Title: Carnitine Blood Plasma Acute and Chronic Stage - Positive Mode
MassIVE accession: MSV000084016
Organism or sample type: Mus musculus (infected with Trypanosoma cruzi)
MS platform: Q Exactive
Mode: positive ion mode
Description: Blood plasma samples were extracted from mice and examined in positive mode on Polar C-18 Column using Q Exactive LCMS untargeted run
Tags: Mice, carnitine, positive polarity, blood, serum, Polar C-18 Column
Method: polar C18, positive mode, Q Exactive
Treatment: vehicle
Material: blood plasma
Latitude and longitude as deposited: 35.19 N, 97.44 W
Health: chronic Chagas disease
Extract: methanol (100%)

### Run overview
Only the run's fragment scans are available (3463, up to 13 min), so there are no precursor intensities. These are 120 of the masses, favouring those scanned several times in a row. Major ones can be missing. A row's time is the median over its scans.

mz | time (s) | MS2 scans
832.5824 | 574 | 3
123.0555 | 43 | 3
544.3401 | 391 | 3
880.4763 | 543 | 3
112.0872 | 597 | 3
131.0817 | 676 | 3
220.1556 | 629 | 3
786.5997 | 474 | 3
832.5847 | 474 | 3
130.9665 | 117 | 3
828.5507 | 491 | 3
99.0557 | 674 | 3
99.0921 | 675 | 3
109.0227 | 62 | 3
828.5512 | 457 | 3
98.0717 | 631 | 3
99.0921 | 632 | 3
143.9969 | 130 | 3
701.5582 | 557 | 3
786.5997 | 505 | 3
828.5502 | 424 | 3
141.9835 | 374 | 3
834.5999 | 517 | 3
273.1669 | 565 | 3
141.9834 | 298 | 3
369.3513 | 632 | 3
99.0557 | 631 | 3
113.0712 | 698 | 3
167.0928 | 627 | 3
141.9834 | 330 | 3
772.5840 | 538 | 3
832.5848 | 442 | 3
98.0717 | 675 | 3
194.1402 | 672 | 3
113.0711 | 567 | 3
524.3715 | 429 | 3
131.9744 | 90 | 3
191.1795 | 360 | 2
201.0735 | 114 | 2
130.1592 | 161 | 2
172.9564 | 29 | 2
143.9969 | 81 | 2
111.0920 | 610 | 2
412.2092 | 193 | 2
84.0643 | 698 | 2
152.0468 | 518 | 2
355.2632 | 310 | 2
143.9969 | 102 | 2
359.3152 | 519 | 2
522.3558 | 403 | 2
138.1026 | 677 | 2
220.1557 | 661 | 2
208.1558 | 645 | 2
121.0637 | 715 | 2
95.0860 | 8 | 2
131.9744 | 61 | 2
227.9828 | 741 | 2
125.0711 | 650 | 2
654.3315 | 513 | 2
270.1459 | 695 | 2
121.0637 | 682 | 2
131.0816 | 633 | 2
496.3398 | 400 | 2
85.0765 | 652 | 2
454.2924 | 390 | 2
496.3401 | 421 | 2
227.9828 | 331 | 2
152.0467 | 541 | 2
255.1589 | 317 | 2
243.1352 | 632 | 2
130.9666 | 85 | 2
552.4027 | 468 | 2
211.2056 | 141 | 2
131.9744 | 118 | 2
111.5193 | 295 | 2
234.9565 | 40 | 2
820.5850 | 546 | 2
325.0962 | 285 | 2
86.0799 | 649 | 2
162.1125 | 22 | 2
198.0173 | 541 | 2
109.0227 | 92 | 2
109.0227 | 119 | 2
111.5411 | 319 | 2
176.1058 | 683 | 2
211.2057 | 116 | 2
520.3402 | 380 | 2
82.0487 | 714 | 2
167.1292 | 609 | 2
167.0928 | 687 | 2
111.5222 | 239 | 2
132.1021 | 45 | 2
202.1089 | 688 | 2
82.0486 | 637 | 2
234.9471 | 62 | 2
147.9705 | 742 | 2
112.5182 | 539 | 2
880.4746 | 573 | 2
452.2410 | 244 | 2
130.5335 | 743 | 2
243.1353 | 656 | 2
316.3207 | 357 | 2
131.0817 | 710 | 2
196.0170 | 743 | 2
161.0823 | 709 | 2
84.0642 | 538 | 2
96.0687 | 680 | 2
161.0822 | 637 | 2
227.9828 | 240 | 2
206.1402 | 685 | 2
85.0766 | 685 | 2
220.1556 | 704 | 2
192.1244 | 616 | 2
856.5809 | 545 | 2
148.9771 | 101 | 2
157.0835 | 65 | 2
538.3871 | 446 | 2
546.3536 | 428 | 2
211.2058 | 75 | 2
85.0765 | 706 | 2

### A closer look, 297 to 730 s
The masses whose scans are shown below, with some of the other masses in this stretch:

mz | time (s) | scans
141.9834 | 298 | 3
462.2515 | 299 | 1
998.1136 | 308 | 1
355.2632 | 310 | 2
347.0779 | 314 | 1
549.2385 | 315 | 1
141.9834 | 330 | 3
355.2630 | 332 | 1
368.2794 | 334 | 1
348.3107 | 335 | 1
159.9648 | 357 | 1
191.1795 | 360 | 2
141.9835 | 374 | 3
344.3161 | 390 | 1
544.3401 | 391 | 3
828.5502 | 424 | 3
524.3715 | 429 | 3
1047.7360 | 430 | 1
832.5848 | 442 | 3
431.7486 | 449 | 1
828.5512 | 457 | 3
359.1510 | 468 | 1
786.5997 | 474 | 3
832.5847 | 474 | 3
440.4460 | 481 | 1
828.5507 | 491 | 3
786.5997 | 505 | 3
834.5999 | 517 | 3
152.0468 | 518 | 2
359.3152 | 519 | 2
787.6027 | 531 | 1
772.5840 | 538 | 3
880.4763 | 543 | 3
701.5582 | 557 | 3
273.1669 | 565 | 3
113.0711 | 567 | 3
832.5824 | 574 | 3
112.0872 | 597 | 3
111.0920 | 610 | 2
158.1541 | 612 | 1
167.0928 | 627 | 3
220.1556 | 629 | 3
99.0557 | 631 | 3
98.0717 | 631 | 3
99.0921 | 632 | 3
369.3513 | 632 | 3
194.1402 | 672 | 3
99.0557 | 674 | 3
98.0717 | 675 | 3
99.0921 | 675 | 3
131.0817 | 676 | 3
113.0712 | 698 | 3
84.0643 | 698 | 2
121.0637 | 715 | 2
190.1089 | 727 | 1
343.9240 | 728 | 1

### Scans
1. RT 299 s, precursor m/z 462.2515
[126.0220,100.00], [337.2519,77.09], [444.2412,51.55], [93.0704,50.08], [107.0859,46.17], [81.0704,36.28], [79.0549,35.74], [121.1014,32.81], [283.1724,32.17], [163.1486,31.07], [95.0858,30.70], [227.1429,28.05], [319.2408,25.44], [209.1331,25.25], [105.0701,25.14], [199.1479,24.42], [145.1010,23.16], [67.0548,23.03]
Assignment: Ion formula probably C22H40NO7S+.
Annotated peaks: 444.2412: C22H38NO6S+ loss of H2O; 283.1724: C16H27O2S+ loss of C6H13NO5; 227.1429: C16H19O+; 209.1331: C16H17+; 199.1479: C15H19+; 163.1486: C12H19+; 145.1010: C11H13+; 126.0220: C2H8NO3S+; 121.1014: C9H13+; 107.0859: C8H11+; 105.0701: C8H9+; 95.0858: C7H11+; 93.0704: C7H9+; 81.0704: C6H9+; 79.0549: C6H7+; 67.0548: C5H7+

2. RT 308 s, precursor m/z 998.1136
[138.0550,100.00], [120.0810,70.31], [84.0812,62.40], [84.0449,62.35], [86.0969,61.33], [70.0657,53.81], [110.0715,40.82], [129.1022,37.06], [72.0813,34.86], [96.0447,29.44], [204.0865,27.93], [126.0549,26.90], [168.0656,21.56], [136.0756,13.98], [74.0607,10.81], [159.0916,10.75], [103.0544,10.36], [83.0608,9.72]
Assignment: By mass alone: 159.0916 C10H11N2+, 120.0810 C8H10N+, 110.0715 C5H8N3+, 103.0544 C8H7+, 96.0447 C5H6NO+, 86.0969 C5H12N+, 84.0812 C5H10N+, 84.0449 C4H6NO+, 83.0608 C4H7N2+, 74.0607 C3H8NO+, 72.0813 C4H10N+, 70.0657 C4H8N+. Commonly read as 120.0810 (phenylalanine immonium), 110.0715 (histidine immonium), 86.0969 (leucine or isoleucine immonium), though other structures fit. Formula: undetermined. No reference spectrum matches.

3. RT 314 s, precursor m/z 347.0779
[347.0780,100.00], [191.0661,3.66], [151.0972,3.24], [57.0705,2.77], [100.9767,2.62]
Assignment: Ion C13H16N4NaO4S+, likely [M+Na]+ of C13H16N4O4S; structure open. Likely class: Benzene and substituted derivatives. This ion alone may not settle the call.
Annotated peaks: 347.0780: C13H16N4NaO4S+ (precursor); 191.0661: C7H10N3NaO2+•; 57.0705: C4H9+

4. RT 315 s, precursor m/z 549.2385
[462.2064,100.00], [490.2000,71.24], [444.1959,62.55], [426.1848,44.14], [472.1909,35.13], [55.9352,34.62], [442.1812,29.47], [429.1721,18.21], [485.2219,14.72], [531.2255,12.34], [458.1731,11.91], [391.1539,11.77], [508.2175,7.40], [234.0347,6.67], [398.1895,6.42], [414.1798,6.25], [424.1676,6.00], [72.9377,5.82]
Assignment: Formula C27H29FN8O4 ([M+H]+), rings plus double bonds: 17. No structure assigned.
Annotated peaks: 531.2255: C27H28FN8O3+ loss of H2O; 490.2000: C25H25FN7O3+ loss of C2H5NO; 485.2219: C26H26FN8O+ loss of CH2O2 + H2O; 472.1909: C25H23FN7O2+ loss of C2H7NO2; 458.1731: C24H21FN7O2+ loss of C3H9NO2; 444.1959: C24H23FN7O+ loss of C3H7NO3; 429.1721: C25H22FN4O2+ loss of C2H8N4O2; 398.1895: C22H25FN3O3+ loss of C5H5N5O

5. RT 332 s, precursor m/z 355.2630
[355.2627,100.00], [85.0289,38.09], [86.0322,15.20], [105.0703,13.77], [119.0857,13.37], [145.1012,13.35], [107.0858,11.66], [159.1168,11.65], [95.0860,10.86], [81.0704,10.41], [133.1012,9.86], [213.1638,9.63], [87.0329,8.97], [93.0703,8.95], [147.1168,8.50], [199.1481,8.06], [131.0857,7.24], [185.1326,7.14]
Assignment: Ion C24H35O2+, likely [M+H-2H2O]+ of C24H38O4; structure open.
Annotated peaks: 355.2627: C24H35O2+ (precursor); 213.1638: C16H21+ loss of C8H14O2; 199.1481: C15H19+ loss of C9H16O2; 185.1326: C14H17+ loss of C10H18O2; 159.1168: C12H15+ loss of C12H20O2; 147.1168: C11H15+; 145.1012: C11H13+; 133.1012: C10H13+; 131.0857: C10H11+; 119.0857: C9H11+; 107.0858: C8H11+; 105.0703: C8H9+; 95.0860: C7H11+; 93.0703: C7H9+; 85.0289: C4H5O2+; 81.0704: C6H9+
Structure candidates for C24H38O4 [M+H-2H2O]+, most likely first: Apocholic acid, CC(CCC(=O)O)C1CCC2=C3CCC4CC(O)CCC4(C)C3CC(O)C21C (0.44); 7alpha,12alpha-Dihydroxy-5beta-chol-3-en-24-oic Acid, CC(CCC(=O)O)C1CCC2C3C(O)CC4C=CCCC4(C)C3CC(O)C12C (0.06); none of these (0.50)

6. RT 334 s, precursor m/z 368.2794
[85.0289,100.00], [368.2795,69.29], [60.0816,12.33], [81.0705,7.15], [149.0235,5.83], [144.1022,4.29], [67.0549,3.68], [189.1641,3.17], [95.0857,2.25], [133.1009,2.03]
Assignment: The ion is C21H38NO4+. Likely class: Fatty Acyls.
Annotated peaks: 368.2795: C21H38NO4+ (precursor); 149.0235: C8H5O3+; 144.1022: C7H14NO2+; 85.0289: C4H5O2+; 81.0705: C6H9+; 60.0816: C3H10N+

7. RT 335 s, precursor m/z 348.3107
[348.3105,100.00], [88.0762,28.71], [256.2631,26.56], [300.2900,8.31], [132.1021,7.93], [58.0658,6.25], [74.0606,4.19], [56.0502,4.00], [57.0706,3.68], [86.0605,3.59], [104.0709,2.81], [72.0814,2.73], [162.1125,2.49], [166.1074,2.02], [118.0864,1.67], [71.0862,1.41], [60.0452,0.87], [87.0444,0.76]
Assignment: The ion is C19H42NO4+. Likely class: Organonitrogen compounds.
Annotated peaks: 348.3105: C19H42NO4+ (precursor); 300.2900: C18H38NO2+ loss of CH4O2; 256.2631: C16H34NO+ loss of C3H8O3; 166.1074: C6H16NO4+ loss of C13H26; 162.1125: C7H16NO3+ loss of C12H26O; 132.1021: C6H14NO2+; 118.0864: C5H12NO2+; 104.0709: C4H10NO2+; 88.0762: C4H10NO+; 86.0605: C4H8NO+; 74.0606: C3H8NO+; 72.0814: C4H10N+; 71.0862: C5H11+; 58.0658: C3H8N+; 57.0706: C4H9+; 56.0502: C3H6N+

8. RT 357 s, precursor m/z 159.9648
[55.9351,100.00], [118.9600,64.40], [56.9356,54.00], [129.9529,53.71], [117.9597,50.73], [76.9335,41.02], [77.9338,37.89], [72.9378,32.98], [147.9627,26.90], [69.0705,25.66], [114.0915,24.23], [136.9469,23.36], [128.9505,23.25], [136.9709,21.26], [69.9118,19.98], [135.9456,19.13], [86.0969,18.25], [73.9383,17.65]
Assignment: Likely inorganic or metal-containing ion.

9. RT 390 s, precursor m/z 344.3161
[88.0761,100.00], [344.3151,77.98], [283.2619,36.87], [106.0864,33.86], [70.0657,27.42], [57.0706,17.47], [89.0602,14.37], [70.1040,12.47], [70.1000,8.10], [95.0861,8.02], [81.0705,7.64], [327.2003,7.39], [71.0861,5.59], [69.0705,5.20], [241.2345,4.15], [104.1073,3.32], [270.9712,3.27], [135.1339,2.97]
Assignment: [M+H]+ of C20H41NO3; a weak lead is N,N-bis(2-hydroxyethyl)hexadecanamide, CCCCCCCCCCCCCCCC(=O)N(CCO)CCO or something close to it. Likely class: Fatty Acyls.
Annotated peaks: 344.3151: C20H42NO3+ (precursor); 106.0864: C4H12NO2+; 95.0861: C7H11+; 88.0761: C4H10NO+; 81.0705: C6H9+; 71.0861: C5H11+; 70.0657: C4H8N+; 69.0705: C5H9+; 57.0706: C4H9+

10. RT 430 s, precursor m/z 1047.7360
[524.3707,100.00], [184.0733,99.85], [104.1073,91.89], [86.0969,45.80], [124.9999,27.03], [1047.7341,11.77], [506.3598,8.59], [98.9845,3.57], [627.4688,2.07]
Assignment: The ion is C52H109N2O14P2+. Likely class: Glycerophospholipids.
Annotated peaks: 1047.7341: C52H109N2O14P2+ (precursor); 506.3598: C26H53NO6P+; 184.0733: C5H15NO4P+; 124.9999: C2H6O4P+; 104.1073: C5H14NO+; 86.0969: C5H12N+

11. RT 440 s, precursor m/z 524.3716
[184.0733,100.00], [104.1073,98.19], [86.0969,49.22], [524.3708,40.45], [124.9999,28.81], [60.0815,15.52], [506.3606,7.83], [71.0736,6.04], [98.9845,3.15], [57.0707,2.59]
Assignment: LPC 18:0, C26H54NO7P, [M+H]+; lysophosphatidylcholine by its class-specific fragments.
Annotated peaks: 524.3708: C26H55NO7P+ (precursor); 506.3606: C26H53NO6P+ loss of H2O; 184.0733: C5H15NO4P+; 124.9999: C2H6O4P+; 104.1073: C5H14NO+; 86.0969: C5H12N+; 60.0815: C3H10N+

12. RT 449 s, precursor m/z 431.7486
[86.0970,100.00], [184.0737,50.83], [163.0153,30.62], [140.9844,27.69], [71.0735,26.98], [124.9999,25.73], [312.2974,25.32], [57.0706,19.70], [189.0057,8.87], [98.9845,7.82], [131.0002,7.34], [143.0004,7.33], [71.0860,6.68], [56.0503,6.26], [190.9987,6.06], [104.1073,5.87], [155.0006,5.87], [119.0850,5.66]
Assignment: By mass alone: 104.1073 C5H14NO+, 86.0970 C5H12N+, 71.0860 C5H11+, 57.0706 C4H9+, 56.0503 C3H6N+. Formula: undetermined. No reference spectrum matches.

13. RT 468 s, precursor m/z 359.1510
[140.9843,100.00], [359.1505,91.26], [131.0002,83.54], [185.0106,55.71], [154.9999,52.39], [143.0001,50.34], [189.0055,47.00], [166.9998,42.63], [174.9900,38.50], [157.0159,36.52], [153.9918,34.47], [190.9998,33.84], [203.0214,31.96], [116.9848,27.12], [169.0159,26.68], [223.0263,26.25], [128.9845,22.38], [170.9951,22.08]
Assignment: Likely metal adduct ion.

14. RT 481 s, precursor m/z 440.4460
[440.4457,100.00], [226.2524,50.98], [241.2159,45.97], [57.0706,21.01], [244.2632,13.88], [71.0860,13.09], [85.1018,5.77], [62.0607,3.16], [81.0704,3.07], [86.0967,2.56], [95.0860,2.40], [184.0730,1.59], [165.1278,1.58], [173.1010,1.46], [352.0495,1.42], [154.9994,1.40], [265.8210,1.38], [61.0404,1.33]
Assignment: Ion C28H58NO2+, likely [M+H]+ of C28H57NO2; structure open.
Annotated peaks: 440.4457: C28H58NO2+ (precursor); 244.2632: C15H34NO+ loss of C13H24O; 241.2159: C15H29O2+ loss of C13H29N; 95.0860: C7H11+; 86.0967: C5H12N+; 85.1018: C6H13+; 81.0704: C6H9+; 71.0860: C5H11+; 62.0607: C2H8NO+; 57.0706: C4H9+

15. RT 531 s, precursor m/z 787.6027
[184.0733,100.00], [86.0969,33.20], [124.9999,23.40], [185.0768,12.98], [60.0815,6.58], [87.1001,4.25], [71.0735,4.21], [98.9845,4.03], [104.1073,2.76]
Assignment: The ion is C44H85NO8P+. The selected precursor is its M+1 isotope peak.

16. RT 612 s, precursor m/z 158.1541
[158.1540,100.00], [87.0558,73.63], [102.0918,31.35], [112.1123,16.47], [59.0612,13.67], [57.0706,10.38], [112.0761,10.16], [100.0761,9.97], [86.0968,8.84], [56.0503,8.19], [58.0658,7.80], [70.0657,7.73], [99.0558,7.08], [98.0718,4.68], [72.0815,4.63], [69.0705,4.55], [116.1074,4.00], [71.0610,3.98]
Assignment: Ion C9H20NO+, likely [M+H]+ of C9H19NO; structure open.
Annotated peaks: 158.1540: C9H20NO+ (precursor); 116.1074: C6H14NO+ loss of C3H6; 112.1123: C7H14N+ loss of C2H6O; 102.0918: C5H12NO+ loss of C4H8; 100.0761: C5H10NO+ loss of C4H10; 86.0968: C5H12N+ loss of C4H8O; 72.0815: C4H10N+ loss of C5H10O; 70.0657: C4H8N+ loss of C5H12O; 69.0705: C5H9+ loss of C4H11NO; 58.0658: C3H8N+ loss of C6H12O; 57.0706: C4H9+ loss of C5H11NO; 56.0503: C3H6N+ loss of C6H14O

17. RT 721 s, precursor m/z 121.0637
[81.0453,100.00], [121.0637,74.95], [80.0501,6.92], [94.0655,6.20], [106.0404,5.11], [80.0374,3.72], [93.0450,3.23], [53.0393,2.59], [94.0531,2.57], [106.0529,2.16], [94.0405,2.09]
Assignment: By mass alone: 81.0453 C4H5N2+, 80.0501 C5H6N+. Formula: undetermined. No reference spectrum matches.

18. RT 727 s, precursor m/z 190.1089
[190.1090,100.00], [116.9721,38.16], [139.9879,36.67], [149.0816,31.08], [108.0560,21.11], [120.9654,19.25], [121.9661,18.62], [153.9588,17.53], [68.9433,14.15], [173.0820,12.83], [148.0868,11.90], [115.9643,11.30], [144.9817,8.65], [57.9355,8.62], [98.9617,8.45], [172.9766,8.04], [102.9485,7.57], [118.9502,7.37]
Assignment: The ion is C9H12N5+. This scan alone may not settle the call.

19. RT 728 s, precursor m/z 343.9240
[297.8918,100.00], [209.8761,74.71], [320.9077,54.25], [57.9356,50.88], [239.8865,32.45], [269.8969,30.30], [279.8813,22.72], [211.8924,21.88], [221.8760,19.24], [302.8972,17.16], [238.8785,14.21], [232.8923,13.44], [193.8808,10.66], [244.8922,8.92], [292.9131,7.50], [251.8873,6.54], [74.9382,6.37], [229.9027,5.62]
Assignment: Likely inorganic or metal-containing ion.

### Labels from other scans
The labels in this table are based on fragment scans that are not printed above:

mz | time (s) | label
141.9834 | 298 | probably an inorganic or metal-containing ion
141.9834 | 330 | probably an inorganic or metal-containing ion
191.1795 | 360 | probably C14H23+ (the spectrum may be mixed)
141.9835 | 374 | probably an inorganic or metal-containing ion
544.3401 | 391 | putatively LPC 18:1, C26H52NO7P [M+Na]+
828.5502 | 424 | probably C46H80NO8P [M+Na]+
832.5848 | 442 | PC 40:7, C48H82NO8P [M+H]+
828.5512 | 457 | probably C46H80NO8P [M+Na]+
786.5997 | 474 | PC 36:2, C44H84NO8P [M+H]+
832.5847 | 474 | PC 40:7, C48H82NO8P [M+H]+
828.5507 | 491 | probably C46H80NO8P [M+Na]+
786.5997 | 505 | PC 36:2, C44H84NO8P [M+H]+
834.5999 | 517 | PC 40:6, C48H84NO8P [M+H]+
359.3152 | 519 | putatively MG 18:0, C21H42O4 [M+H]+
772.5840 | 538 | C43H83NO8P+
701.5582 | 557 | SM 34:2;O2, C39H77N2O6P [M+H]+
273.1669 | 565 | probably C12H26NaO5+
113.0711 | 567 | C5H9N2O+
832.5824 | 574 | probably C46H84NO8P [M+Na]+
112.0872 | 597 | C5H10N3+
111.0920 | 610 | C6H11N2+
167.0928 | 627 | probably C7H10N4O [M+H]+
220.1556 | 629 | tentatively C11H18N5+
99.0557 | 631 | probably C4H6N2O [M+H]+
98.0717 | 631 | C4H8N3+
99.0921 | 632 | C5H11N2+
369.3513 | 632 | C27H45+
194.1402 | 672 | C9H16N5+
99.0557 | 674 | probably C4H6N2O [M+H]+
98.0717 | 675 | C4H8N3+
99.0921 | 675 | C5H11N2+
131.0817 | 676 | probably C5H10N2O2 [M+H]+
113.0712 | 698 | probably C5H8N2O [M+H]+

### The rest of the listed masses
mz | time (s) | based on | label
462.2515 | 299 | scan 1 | tentatively C22H40NO7S+
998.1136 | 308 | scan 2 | unknown
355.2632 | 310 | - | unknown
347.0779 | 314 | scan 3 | probably C13H16N4O4S [M+Na]+
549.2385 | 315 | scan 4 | probably C27H29FN8O4 [M+H]+
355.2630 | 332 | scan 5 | probably C24H38O4 [M+H-2H2O]+
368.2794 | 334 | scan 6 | C21H38NO4+
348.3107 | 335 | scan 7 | C19H42NO4+
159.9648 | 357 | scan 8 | probably an inorganic or metal-containing ion
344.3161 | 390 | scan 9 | tentatively N,N-bis(2-hydroxyethyl)hexadecanamide or an isomer, C20H41NO3 [M+H]+, usually a lab contaminant
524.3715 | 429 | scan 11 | LPC 18:0, C26H54NO7P [M+H]+
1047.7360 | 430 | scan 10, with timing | probably [2M+H]+ of the molecule that gives 524.3715 (LPC 18:0)
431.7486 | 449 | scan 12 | unknown
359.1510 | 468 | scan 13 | probably a metal adduct ion
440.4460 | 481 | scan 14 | probably C28H57NO2 [M+H]+
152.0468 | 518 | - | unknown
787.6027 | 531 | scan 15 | perhaps an isotope peak of C44H85NO8P+
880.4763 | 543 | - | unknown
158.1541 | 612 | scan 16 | probably C9H19NO [M+H]+
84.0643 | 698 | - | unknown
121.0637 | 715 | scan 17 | unknown
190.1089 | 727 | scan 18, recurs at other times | probably C9H12N5+ (perhaps background, or a peak's tail)
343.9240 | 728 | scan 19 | probably an inorganic or metal-containing ion

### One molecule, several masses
- At 429 s, 2 masses probably come from one molecule, LPC 18:0 (C26H54NO7P): 524.3715 [M+H]+ and 1047.7360 [2M+H]+.